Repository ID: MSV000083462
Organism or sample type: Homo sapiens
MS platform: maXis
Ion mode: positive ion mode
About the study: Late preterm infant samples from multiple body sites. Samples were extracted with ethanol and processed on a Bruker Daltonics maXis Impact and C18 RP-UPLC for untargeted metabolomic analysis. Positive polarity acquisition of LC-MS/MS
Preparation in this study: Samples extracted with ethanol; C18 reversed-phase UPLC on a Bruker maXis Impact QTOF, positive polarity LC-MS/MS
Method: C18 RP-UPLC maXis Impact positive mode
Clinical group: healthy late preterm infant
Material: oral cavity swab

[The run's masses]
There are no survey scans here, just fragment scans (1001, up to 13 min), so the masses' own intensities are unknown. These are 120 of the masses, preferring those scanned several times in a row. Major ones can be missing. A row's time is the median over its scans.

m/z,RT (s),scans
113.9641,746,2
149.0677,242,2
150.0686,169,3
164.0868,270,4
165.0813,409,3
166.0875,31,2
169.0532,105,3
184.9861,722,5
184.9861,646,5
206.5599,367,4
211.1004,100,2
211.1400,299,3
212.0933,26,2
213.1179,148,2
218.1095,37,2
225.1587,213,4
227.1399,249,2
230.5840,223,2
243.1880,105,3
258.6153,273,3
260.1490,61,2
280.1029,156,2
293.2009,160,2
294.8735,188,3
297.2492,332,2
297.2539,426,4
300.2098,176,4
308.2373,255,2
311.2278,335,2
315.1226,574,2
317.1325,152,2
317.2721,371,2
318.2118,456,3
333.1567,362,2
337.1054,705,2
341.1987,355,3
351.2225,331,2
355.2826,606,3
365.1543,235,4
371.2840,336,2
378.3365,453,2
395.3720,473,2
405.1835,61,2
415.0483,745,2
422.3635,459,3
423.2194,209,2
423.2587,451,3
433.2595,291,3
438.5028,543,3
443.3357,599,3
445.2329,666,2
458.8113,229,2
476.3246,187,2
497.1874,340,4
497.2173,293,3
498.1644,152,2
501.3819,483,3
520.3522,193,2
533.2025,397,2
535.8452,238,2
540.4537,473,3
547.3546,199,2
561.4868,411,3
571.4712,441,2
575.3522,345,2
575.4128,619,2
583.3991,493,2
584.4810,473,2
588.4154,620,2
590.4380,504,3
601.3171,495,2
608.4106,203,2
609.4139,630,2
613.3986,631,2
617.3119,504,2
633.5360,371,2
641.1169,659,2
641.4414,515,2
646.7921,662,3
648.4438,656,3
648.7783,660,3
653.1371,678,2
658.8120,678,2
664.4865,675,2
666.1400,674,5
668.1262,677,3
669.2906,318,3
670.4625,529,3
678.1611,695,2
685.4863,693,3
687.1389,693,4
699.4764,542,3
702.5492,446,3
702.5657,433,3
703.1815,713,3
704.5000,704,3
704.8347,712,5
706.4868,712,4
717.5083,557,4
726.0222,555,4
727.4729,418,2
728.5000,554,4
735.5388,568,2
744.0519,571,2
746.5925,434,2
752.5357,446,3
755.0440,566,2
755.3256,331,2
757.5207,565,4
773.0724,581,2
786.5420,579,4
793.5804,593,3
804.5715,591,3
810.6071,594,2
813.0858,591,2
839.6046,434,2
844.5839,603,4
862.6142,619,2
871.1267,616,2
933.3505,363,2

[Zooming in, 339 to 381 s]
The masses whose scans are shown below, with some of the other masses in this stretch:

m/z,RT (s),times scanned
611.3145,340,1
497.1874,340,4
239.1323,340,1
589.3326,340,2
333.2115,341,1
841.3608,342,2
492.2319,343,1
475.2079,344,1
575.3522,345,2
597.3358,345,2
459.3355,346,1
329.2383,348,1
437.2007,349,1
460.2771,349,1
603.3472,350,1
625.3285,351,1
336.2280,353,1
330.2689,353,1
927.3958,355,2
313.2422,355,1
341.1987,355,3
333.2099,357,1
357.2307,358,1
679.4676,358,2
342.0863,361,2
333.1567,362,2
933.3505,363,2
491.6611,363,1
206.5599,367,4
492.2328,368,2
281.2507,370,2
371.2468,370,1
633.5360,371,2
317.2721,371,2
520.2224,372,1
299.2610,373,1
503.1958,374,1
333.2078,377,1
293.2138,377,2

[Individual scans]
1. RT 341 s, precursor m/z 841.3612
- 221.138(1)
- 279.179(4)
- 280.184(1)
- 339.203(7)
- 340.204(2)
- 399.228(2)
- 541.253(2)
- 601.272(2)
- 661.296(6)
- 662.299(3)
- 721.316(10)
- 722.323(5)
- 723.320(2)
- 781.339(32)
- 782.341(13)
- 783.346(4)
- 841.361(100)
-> Precursor loses C2H4O2 to 781.339, C6H12O6 to 661.296. No formula scored well. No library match.

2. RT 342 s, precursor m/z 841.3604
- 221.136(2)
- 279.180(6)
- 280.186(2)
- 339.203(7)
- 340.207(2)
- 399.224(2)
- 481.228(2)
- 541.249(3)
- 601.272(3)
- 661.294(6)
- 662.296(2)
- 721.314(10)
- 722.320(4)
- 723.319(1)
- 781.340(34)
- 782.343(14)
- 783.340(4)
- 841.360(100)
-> Precursor loses C2H4O2 to 781.340, C6H12O6 to 661.294. No formula scored well. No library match.

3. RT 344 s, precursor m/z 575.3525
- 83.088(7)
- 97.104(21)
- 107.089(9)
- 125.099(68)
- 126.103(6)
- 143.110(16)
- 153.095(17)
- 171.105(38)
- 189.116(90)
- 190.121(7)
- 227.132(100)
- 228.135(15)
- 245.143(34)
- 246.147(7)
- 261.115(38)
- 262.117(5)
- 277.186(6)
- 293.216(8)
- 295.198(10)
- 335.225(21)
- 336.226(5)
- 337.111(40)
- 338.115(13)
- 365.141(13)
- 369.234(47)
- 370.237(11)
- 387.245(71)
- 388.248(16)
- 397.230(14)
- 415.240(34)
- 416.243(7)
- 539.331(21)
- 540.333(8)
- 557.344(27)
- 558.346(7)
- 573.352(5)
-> Precursor loses H2O to 557.344, 2 H2O to 539.331. Ranked ion formulas (unconfirmed): C35H47N2O5+ 0.20. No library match.

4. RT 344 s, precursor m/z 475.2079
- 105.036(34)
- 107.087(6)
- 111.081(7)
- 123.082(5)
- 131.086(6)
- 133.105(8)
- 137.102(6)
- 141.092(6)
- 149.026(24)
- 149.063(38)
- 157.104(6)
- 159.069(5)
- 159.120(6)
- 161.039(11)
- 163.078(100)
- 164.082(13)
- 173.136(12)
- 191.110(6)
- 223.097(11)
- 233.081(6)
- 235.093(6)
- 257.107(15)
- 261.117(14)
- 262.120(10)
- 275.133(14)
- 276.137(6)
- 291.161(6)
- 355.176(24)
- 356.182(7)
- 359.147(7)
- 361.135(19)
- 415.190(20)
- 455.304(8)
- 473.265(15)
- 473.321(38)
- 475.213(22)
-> Precursor loses C2H4O2 to 415.190. Low-mass fragments fit 107.087 C8H11+. No formula scored well. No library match.

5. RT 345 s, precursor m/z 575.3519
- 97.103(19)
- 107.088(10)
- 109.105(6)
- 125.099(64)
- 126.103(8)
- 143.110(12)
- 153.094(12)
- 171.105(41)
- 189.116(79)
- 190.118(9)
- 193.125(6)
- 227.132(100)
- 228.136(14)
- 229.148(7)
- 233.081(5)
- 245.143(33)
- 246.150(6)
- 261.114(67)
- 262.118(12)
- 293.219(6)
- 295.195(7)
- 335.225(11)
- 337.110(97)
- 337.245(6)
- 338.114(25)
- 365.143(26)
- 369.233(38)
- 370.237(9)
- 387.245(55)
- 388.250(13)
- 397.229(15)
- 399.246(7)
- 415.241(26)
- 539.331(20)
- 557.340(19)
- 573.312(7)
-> Precursor loses H2O to 557.340, 2 H2O to 539.331. Low-mass fragments fit 97.103 C7H13+. No formula scored well. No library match.

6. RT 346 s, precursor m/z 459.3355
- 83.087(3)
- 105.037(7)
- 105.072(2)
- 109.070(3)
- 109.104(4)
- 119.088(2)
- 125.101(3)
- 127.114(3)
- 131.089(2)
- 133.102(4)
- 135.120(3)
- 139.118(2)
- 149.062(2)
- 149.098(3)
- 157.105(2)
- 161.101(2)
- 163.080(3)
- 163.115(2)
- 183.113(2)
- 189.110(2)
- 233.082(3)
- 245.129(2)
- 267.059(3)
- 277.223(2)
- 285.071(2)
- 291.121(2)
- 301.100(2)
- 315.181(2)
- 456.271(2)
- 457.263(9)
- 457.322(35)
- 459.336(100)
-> Low-mass fragments fit 127.114 C8H15O+, 83.087 C6H11+. No formula scored well. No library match.

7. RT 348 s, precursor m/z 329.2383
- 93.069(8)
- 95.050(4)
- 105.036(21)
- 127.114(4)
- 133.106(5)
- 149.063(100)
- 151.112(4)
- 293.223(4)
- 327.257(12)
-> Ranked ion formulas (unconfirmed): C16H33N4OS+ 0.10. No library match.

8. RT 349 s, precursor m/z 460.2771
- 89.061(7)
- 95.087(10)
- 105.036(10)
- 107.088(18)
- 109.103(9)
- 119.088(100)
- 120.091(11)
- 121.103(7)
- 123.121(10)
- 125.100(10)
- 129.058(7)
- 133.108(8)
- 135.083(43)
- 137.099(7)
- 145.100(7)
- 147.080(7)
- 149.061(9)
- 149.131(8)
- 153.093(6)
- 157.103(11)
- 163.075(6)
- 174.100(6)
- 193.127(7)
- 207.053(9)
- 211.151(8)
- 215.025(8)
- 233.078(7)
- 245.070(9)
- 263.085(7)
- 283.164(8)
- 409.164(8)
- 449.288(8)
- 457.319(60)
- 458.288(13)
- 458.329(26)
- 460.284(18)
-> Low-mass fragments fit 121.103 C9H13+, 109.103 C8H13+, 95.087 C7H11+, 89.061 C4H9O2+. No formula scored well. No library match.

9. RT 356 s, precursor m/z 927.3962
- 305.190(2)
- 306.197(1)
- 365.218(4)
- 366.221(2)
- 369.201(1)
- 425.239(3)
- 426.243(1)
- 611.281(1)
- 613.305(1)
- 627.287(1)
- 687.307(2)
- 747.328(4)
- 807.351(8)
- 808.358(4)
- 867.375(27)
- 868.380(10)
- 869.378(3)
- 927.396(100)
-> Precursor loses C2H4O2 to 867.375, C6H12O6 to 747.328. No formula scored well. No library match.

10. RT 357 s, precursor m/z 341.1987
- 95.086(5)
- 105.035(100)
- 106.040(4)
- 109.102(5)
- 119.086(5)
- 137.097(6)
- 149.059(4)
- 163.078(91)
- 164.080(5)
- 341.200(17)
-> Ion formula probably C18H29O6+. This spectrum alone may not be enough to confirm it.
Peak formulas, by exact mass:
  95.086: C7H11+
  105.035: C7H5O+
  109.102: C8H13+
  119.086: C9H11+
  137.097: C9H13O+
  149.059: C9H9O2+
  341.200: precursor

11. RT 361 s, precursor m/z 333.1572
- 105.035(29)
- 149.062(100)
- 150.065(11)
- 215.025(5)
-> Ranked ion formulas (unconfirmed): C14H26N2O5P+ 0.19. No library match.

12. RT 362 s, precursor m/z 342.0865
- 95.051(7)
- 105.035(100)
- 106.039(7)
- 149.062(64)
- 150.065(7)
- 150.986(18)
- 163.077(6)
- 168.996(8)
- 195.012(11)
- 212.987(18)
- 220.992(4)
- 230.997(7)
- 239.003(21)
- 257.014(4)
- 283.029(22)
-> No formula scored well. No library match.

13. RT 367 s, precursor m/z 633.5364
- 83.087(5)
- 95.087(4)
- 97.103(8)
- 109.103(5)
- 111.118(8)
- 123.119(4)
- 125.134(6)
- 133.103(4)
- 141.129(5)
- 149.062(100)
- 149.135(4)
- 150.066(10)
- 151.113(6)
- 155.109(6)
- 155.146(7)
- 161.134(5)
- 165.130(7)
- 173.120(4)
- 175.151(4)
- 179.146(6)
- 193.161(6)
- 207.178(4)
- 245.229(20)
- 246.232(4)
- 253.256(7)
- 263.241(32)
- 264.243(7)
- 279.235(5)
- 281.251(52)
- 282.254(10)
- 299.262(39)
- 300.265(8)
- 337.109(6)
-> Ion formula probably C36H73O8+. This scan alone may not settle the call. Some main peaks are unassigned, so the spectrum may be mixed.

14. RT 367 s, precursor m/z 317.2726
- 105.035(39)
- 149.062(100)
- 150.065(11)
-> The ion is C18H37O4+. This scan alone may not settle the call. Some main peaks are unassigned, so the spectrum may be mixed.

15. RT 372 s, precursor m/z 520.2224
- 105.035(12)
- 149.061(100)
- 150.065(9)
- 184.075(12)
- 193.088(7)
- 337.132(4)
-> C26H34NO10+; most likely C26H30O10 as [M+NH4]+. No structure assigned.
Peak formulas, by exact mass:
  105.035: C7H5O+
  149.061: C9H9O2+
  184.075: C12H10NO+
Ranked candidates for C26H30O10 [M+NH4]+:
  23% O=C(CCC(=O)OCCOCCOC(=O)c1ccccc1)OCCOCCOC(=O)c1ccccc1 (in silico)
  77% something else

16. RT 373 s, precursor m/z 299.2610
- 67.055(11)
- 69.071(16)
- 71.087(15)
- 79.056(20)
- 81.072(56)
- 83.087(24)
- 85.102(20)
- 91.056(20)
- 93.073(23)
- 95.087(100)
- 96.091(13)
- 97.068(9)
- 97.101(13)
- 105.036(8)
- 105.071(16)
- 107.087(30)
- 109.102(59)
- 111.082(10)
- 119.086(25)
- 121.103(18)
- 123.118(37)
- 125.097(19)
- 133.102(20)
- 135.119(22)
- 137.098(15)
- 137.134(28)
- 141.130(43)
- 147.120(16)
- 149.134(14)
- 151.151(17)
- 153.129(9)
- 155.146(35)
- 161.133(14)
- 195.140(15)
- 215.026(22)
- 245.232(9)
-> C18H35O3+; most likely C18H34O3 as [M+H]+. No structure assigned. Class: Fatty Acyls.
Peak formulas, by exact mass:
  67.055: C5H7+
  69.071: C5H9+
  71.087: C5H11+
  83.087: C6H11+
  85.102: C6H13+
  91.056: C7H7+
  95.087: C7H11+
  97.101: C7H13+
  105.071: C8H9+
  107.087: C8H11+
  109.102: C8H13+
  111.082: C7H11O+
  119.086: C9H11+
  121.103: C9H13+
  123.118: C9H15+
  125.097: C8H13O+
  133.102: C10H13+
  137.098: C9H13O+
  137.134: C10H17+
  149.134: C11H17+
  153.129: C10H17O+
  161.133: C12H17+
Ranked candidates for C18H34O3 [M+H]+:
  56% 10-Oxooctadecanoic acid, CCCCCCCCC(=O)CCCCCCCCC(=O)O
  44% something else

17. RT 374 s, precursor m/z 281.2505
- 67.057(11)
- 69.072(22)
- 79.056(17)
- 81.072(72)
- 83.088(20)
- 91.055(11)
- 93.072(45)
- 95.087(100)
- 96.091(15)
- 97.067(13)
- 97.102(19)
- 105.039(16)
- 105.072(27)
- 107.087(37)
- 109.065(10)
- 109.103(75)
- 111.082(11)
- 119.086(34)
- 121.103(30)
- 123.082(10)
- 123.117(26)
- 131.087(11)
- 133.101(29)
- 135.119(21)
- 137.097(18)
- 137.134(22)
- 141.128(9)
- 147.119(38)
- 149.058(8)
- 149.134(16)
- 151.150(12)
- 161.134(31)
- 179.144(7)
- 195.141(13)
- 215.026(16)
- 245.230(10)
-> Elutes with scan 16, and the two masses fit one molecule, C18H34O3, as [M+H]+ there and [M+H-H2O]+ here. That would make the ion C18H33O2+.
Peak formulas, by exact mass:
  79.056: C6H7+
  81.072: C6H9+
  91.055: C7H7+
  95.087: C7H11+
  97.102: C7H13+
  107.087: C8H11+
  109.065: C7H9O+
  109.103: C8H13+
  111.082: C7H11O+
  119.086: C9H11+
  121.103: C9H13+
  123.082: C8H11O+
  123.117: C9H15+
  131.087: C10H11+
  133.101: C10H13+
  135.119: C10H15+
  137.097: C9H13O+
  137.134: C10H17+
  141.128: C9H17O+
  149.134: C11H17+
  151.150: C11H19+
  179.144: C12H19O+

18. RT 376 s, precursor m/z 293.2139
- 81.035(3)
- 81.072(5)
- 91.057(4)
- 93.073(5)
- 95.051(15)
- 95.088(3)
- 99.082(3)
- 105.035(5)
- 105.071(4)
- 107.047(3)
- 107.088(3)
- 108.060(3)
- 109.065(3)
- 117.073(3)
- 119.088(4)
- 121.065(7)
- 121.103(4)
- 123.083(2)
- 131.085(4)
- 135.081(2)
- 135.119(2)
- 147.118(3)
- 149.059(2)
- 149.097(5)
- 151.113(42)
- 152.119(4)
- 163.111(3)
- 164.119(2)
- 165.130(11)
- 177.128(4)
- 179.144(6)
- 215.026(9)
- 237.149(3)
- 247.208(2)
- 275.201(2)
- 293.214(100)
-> The ion is C18H29O3+.
Peak formulas, by exact mass:
  81.035: C5H5O+
  81.072: C6H9+
  95.051: C6H7O+
  99.082: C6H11O+
  105.035: C7H5O+
  105.071: C8H9+
  107.047: C7H7O+
  109.065: C7H9O+
  121.065: C8H9O+
  121.103: C9H13+
  131.085: C10H11+
  135.081: C9H11O+
  147.118: C11H15+
  149.059: C9H9O2+
  149.097: C10H13O+
  151.113: C10H15O+
  163.111: C11H15O+
  177.128: C12H17O+
  179.144: C12H19O+
  237.149: C14H21O3+ loss of C4H8
  247.208: C17H27O+ loss of CH2O2
  275.201: C18H27O2+ loss of H2O
  293.214: precursor

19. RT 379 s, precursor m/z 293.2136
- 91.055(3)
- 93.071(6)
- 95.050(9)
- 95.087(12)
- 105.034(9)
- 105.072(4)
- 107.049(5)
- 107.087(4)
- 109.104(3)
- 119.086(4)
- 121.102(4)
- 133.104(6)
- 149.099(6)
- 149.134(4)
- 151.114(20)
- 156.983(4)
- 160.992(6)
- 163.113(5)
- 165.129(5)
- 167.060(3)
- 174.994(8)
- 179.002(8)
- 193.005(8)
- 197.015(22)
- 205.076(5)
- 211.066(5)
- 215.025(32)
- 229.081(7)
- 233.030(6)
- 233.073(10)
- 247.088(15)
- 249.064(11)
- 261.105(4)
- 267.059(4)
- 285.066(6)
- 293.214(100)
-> Ion formula probably C18H29O3+. This scan alone may not settle the call.

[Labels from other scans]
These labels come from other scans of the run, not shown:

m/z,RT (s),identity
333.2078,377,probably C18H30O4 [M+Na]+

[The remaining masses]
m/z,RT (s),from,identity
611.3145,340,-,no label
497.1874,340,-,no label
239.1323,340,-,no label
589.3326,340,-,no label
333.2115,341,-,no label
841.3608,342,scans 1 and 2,no label
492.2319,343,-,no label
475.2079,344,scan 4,no label
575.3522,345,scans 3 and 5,no label
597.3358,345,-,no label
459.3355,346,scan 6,no label
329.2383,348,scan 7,no label
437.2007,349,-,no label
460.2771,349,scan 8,no label
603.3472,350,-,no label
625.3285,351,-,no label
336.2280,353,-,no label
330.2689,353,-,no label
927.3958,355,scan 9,no label
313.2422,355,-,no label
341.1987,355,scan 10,tentatively C18H29O6+
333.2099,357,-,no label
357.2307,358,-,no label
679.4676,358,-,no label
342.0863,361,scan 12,no label
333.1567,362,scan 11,no label
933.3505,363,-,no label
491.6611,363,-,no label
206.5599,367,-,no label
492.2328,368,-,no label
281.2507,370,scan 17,C18H33O2+
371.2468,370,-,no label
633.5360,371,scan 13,tentatively C36H73O8+ (the spectrum may be mixed)
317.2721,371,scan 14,probably C18H37O4+ (the spectrum may be mixed)
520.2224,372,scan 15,probably C26H30O10 [M+NH4]+
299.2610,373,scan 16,probably C18H34O3 [M+H]+
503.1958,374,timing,probably [M+H]+ of the molecule that gives 520.2224 (C26H30O10)
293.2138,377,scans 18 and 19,C18H29O3+

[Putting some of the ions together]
- At 372 s, 2 masses probably come from one molecule, C26H30O10: 520.2224 [M+NH4]+ and 503.1958 [M+H]+.